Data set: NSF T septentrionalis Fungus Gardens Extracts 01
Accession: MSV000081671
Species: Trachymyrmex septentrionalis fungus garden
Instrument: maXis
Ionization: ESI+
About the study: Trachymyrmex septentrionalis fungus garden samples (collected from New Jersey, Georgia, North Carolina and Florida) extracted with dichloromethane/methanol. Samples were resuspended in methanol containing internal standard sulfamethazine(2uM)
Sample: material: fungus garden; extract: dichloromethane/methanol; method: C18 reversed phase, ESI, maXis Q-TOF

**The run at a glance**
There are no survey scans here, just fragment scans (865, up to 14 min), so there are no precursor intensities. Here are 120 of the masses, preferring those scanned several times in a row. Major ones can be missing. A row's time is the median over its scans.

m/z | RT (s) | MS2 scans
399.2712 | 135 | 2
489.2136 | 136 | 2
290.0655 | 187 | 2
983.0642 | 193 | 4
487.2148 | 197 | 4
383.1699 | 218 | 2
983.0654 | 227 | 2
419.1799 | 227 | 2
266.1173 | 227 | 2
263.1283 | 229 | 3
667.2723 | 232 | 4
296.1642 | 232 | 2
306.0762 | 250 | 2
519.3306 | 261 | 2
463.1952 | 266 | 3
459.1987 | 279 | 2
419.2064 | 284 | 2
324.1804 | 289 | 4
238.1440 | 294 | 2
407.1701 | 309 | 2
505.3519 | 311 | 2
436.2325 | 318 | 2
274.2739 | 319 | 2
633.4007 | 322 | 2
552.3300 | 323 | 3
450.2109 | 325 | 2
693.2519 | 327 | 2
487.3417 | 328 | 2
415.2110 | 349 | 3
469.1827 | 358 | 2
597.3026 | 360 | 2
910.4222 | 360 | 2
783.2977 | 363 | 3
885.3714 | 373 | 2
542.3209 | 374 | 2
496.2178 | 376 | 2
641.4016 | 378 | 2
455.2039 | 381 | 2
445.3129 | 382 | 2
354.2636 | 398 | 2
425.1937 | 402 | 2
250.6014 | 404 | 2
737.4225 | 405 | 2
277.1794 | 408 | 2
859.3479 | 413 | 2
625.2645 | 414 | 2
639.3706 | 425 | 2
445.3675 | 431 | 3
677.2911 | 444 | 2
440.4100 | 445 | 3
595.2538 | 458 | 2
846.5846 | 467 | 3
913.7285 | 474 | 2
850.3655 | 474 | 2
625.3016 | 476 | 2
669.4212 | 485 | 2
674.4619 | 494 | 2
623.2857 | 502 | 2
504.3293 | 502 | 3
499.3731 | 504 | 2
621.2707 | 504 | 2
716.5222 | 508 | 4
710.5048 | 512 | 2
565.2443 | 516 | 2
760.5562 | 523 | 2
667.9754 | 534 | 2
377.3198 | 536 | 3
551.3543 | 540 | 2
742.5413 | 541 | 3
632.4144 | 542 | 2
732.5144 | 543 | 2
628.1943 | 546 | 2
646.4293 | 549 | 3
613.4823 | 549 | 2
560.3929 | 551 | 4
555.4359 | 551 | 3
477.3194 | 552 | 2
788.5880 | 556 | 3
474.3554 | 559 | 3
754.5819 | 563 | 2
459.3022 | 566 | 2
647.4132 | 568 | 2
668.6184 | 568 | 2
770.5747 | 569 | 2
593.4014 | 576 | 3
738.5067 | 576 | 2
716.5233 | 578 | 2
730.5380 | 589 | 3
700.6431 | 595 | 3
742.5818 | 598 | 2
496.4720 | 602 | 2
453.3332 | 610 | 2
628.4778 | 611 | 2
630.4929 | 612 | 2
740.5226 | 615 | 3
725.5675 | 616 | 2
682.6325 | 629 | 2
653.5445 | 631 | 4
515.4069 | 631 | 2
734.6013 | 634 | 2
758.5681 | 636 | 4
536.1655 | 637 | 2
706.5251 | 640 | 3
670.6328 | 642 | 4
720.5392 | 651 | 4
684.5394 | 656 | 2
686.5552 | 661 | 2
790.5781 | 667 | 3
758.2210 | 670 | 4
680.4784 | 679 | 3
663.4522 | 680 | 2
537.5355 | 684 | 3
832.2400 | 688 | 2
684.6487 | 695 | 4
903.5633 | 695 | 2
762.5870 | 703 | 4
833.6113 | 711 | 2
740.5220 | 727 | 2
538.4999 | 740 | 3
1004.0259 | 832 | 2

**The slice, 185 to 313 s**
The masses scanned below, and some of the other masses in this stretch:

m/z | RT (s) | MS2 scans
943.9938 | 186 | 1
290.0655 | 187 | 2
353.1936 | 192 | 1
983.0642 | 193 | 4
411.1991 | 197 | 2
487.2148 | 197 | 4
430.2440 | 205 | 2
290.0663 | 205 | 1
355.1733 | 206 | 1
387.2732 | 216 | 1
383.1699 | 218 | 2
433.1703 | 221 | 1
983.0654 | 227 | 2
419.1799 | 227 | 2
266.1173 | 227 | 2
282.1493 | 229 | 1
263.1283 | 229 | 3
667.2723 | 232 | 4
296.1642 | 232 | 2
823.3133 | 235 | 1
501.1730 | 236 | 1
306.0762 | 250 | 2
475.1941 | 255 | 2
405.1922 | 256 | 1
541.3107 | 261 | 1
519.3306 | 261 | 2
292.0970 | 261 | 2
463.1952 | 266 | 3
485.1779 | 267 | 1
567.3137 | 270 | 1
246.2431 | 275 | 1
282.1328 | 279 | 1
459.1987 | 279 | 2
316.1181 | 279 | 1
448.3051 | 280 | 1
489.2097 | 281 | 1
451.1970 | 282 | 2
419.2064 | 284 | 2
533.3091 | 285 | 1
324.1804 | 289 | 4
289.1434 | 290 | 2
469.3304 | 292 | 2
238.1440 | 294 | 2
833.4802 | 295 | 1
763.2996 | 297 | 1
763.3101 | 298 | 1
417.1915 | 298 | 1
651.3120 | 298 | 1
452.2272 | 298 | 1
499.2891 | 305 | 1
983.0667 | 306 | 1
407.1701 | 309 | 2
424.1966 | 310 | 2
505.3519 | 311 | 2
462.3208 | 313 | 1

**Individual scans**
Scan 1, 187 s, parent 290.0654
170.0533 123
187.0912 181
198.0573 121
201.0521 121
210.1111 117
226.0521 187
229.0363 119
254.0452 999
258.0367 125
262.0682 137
Tentative composition C14H12NO6+. This ion alone may not settle the call.

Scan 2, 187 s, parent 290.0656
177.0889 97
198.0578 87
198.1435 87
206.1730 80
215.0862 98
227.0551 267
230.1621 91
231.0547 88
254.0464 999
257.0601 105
Composition C14H12NO6+; not identified further. This ion alone may not settle the call.

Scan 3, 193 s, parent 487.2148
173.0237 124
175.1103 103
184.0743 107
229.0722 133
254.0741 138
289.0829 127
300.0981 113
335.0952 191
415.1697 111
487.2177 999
Ranked ion formulas (unconfirmed): C26H30F3N4S+ 0.16. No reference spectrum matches.

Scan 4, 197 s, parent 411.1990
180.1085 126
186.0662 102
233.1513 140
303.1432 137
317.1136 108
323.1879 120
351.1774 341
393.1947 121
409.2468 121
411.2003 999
Tentative composition C19H32NaO8+.

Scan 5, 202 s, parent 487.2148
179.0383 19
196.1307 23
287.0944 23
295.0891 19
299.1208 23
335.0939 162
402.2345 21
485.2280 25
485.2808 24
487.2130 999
Tentative composition C21H36NaO11+. This scan alone may not settle the call.

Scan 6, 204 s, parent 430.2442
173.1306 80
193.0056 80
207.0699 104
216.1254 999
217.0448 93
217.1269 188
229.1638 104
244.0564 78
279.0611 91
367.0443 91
Tentative composition C21H36NO8+. This scan alone may not settle the call. Much of the strong signal is not assigned to this ion.

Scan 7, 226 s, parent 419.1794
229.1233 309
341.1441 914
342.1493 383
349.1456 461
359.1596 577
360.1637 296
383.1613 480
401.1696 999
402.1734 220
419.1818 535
Tentative composition C21H27N2O7+. This scan alone may not settle the call.

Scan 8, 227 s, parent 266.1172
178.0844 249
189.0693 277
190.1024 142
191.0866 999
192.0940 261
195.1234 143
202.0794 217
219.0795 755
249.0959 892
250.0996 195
Tentative composition C17H16NO2+. The call may need more than this one scan.

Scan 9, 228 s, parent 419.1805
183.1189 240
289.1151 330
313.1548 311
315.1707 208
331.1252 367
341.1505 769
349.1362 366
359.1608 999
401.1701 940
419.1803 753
Tentative composition C21H27N2O7+. This scan alone may not settle the call.
Fragment ions: 419.1803 = precursor; 401.1701 = C21H25N2O6+ loss of H2O; 359.1608 = C19H23N2O5+ loss of C2H4O2; 341.1505 = C19H21N2O4+ loss of C2H6O3; 315.1707 = C18H23N2O3+ loss of C3H4O4; 313.1548 = C18H21N2O3+ loss of C3H6O4; 289.1151 = C12H19NO7+•

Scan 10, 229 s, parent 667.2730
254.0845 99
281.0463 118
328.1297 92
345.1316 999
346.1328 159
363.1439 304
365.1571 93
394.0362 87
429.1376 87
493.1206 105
Tentative composition C34H44NaO12+. This scan alone may not settle the call.
Fragment ions: 365.1571 = C17H26NaO7+; 363.1439 = C19H23O7+; 281.0463 = C7H14NaO10+

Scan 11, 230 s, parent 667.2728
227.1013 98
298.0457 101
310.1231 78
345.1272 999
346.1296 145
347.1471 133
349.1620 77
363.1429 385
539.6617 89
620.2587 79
Tentative composition C34H44NaO12+. This scan alone may not settle the call.
Fragment ions: 349.1620 = C17H26NaO6+; 345.1272 = C26H17O+

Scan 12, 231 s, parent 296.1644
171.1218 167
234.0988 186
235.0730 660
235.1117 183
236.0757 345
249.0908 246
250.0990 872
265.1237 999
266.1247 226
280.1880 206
Tentative composition C19H22NO2+. The call may need more than this one scan. Much of the strong signal is not assigned to this ion.

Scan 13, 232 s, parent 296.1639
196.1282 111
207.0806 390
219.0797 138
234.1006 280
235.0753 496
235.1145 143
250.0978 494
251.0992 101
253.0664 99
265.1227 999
Mass differences fit CH5N to 265.1227. Ranked ion formulas (unconfirmed): C19H22NO2+ 0.71. If right, neutral C19H21NO2, [M+H]+. If C19H22NO2+: fragments: 265.1227 C18H17O2+, 219.0797 C16H11O+, 207.0806 C15H11O+. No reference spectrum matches.

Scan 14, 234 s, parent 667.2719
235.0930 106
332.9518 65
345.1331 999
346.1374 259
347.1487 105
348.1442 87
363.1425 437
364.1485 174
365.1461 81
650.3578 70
Tentative composition C34H44NaO12+.
Fragment ions: 347.1487 = C19H23O6+; 345.1331 = C19H21O6+; 235.0930 = C11H16NaO4+

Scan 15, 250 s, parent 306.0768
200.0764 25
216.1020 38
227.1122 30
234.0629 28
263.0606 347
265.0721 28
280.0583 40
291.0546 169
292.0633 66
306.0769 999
Tentative composition C18H12NO4+. This scan alone may not settle the call.

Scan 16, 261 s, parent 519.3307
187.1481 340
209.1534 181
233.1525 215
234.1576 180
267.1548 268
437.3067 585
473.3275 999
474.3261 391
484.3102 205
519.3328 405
Composition C30H47O7+; not identified further.
Structure candidates for C30H46O7 [M+H]+, most likely first: Corosin, CC1CCC2(C(=O)O)CCC3(C)C(=CCC4C5(C)CC(O)C(O)C(C)(C(=O)O)C5CCC43C)C2C1(C)O 0.13; none of these 0.87
Fragment ions: 519.3328 = precursor; 473.3275 = C29H45O5+ loss of CH2O2; 437.3067 = C29H41O3+; 233.1525 = C15H21O2+; 209.1534 = C13H21O2+; 187.1481 = C14H19+

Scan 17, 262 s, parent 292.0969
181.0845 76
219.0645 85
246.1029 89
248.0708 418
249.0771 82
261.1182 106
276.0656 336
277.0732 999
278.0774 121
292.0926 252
Ranked ion formulas (unconfirmed): C18H14NO3+ 0.83. If right, neutral C18H13NO3, [M+H]+. If C18H14NO3+: fragment formulas: 276.0656 C17H10NO3+, 248.0708 C16H10NO2+. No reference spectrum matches.

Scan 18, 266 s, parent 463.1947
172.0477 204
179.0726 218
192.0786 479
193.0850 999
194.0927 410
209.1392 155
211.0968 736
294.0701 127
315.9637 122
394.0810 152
Tentative composition C24H31O9+.
Fragment ions: 211.0968 = C11H15O4+; 209.1392 = C9H21O5+; 194.0927 = C11H14O3+•; 193.0850 = C11H13O3+; 192.0786 = C11H12O3+•

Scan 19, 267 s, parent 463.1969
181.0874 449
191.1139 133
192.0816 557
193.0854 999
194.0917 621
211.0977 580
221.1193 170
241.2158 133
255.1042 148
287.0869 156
Tentative composition C25H27N4O5+.
Fragment ions: 255.1042 = C19H13N+•; 221.1193 = C16H15N+•; 211.0977 = C12H11N4+; 194.0917 = C9H12N3O2+; 193.0854 = C11H13O3+; 191.1139 = C6H15N4O3+; 181.0874 = C13H11N+•

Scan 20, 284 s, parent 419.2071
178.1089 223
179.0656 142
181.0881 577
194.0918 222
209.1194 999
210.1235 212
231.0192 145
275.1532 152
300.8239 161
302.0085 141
Tentative composition C23H31O7+. Much of the strong signal is not assigned to this ion.

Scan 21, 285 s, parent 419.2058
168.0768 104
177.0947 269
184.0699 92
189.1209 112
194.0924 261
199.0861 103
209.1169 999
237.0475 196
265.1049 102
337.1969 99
Ion C23H31O7+, likely [M+H]+ of C23H30O7; structure open.

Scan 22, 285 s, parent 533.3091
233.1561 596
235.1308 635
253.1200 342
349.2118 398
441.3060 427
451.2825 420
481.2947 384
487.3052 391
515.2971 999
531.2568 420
Mass differences fit H2O to 515.2971, CH2O2 to 487.3052. No formula scored well. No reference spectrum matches.

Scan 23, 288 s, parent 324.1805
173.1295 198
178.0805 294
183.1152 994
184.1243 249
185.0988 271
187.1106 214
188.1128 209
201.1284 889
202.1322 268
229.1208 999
Ion C17H26NO5+, likely [M+NH4]+ of C17H22O5; structure open.

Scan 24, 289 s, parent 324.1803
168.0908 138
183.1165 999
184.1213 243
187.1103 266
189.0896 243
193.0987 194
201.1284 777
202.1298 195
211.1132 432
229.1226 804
Composition C17H26NO5+; not identified further. This scan alone may not settle the call.

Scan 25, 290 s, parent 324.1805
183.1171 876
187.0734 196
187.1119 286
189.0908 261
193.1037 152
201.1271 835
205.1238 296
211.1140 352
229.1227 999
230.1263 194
Ion C17H26NO5+, likely [M+NH4]+ of C17H22O5; structure open. Class: Prenol lipids.
Fragment ions: 229.1227 = C15H17O2+; 201.1271 = C14H17O+ loss of C3H9NO4; 189.0908 = C12H13O2+ loss of C5H13NO3; 187.1119 = C13H15O+ loss of C4H11NO4; 183.1171 = C14H15+

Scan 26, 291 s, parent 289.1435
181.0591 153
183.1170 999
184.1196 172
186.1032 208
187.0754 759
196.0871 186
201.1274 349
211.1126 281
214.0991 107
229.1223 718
Appears at about the same time as scan 23, and together they fit one molecule, C17H22O5, as [M+NH4]+ there and [M+H-H2O]+ here. The ion is then C17H21O4+.
Fragment ions: 229.1223 = C15H17O2+ loss of C2H4O2; 214.0991 = C14H14O2+•; 201.1274 = C14H17O+ loss of C3H4O3; 187.0754 = C12H11O2+ loss of C5H10O2; 186.1032 = C13H14O+•; 183.1170 = C14H15+ loss of C3H6O4

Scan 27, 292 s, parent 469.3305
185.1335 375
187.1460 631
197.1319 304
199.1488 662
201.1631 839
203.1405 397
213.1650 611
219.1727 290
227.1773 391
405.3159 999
Tentative composition C30H45O4+. This scan alone may not settle the call.

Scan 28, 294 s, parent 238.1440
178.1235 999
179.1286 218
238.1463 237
Ion C13H20NO3+, likely [M+H]+ of C13H19NO3; structure open. This scan alone may not settle the call.
Fragment ions: 238.1463 = precursor; 178.1235 = C11H16NO+ loss of C2H4O2

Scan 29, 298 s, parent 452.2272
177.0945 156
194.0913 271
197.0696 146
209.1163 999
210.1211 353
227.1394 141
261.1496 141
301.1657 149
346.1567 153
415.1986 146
Tentative composition C23H34NO8+.

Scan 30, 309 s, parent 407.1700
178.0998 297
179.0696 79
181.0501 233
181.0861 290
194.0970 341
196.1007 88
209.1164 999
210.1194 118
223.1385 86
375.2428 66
Composition C21H27O8+; not identified further. This ion alone may not settle the call.
Fragment ions: 209.1164 = C12H17O3+ loss of C9H10O5; 181.0861 = C10H13O3+; 181.0501 = C9H9O4+; 179.0696 = C10H11O3+

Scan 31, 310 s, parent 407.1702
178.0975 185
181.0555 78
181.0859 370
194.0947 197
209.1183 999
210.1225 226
Composition C21H27O8+; not identified further. This ion alone may not settle the call.

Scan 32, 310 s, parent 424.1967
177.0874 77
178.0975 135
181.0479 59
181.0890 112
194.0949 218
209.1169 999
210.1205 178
Ion C21H30NO8+, likely [M+NH4]+ of C21H26O8; structure open. Class: Benzene and substituted derivatives.
Structure candidates for C21H26O8 [M+NH4]+, most likely first: COc1cc(CC(C)Oc2c(OC)cc(C(=O)O)cc2OC)cc(OC)c1OC (in silico) 0.11; CCC(OC(=O)c1cc(O)c(OC)c(OC)c1)c1cc(OC)c(OC)c(OC)c1 (in silico) 0.04; none of these 0.85
Fragment ions: 209.1169 = C12H17O3+; 181.0890 = C13H11N+•

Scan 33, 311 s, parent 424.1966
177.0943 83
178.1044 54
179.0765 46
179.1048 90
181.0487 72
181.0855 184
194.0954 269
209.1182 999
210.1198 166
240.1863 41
Ion C21H30NO8+, likely [M+H]+ of C21H29NO8; structure open.

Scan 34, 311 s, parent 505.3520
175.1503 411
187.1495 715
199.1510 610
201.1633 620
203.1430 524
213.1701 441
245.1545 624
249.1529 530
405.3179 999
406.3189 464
Composition C30H49O6+; not identified further. Much of the strong signal is not assigned to this ion.

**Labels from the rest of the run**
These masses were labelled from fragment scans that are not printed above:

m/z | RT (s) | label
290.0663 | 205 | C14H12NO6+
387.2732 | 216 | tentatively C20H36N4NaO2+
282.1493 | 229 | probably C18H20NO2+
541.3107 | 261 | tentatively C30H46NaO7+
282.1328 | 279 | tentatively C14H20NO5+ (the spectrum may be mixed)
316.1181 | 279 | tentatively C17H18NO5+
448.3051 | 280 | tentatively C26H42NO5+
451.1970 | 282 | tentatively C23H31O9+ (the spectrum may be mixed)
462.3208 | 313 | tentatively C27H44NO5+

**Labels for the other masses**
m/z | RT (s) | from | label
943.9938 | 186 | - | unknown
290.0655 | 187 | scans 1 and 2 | tentatively C14H12NO6+
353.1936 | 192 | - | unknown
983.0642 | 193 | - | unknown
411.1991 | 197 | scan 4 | tentatively C19H32NaO8+
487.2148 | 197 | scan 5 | tentatively C21H36NaO11+
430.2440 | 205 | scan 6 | tentatively C21H36NO8+ (the spectrum may be mixed)
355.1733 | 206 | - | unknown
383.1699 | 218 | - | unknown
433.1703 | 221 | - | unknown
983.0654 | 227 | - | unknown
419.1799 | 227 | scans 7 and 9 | tentatively C21H27N2O7+
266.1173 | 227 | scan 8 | tentatively C17H16NO2+
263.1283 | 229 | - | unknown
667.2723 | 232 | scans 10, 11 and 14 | tentatively C34H44NaO12+
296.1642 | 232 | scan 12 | tentatively C19H22NO2+ (the spectrum may be mixed)
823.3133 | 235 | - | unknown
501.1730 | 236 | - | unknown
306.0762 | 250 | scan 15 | tentatively C18H12NO4+
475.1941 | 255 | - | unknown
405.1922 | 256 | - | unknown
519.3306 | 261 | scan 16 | C30H47O7+
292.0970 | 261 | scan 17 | unknown
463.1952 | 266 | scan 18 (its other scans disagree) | tentatively C24H31O9+
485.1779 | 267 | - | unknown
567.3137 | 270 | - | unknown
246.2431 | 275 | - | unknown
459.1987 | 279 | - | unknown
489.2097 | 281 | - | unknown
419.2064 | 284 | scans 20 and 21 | probably C23H30O7 [M+H]+
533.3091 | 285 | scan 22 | unknown
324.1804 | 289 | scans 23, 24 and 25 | probably C17H22O5 [M+NH4]+
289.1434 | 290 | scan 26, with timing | probably [M+H-H2O]+ of the molecule that gives 324.1804 (C17H22O5)
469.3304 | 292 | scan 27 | tentatively C30H45O4+
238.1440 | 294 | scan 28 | probably C13H19NO3 [M+H]+
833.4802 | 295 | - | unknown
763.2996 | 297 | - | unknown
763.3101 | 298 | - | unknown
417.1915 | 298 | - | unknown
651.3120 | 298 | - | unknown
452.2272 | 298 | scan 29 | tentatively C23H34NO8+
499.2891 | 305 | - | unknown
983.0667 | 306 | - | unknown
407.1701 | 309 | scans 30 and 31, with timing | probably [M+H]+ of the molecule that gives 424.1966 (C21H26O8)
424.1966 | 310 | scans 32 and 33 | probably C21H26O8 [M+NH4]+
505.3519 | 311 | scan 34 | probably C30H49O6+ (the spectrum may be mixed)

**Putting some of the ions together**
- At 289 s, 2 masses probably come from one molecule, C17H22O5: 324.1804 [M+NH4]+ and 289.1434 [M+H-H2O]+.
- At 310 s, 2 masses probably come from one molecule, C21H26O8: 424.1966 [M+NH4]+ and 407.1701 [M+H]+.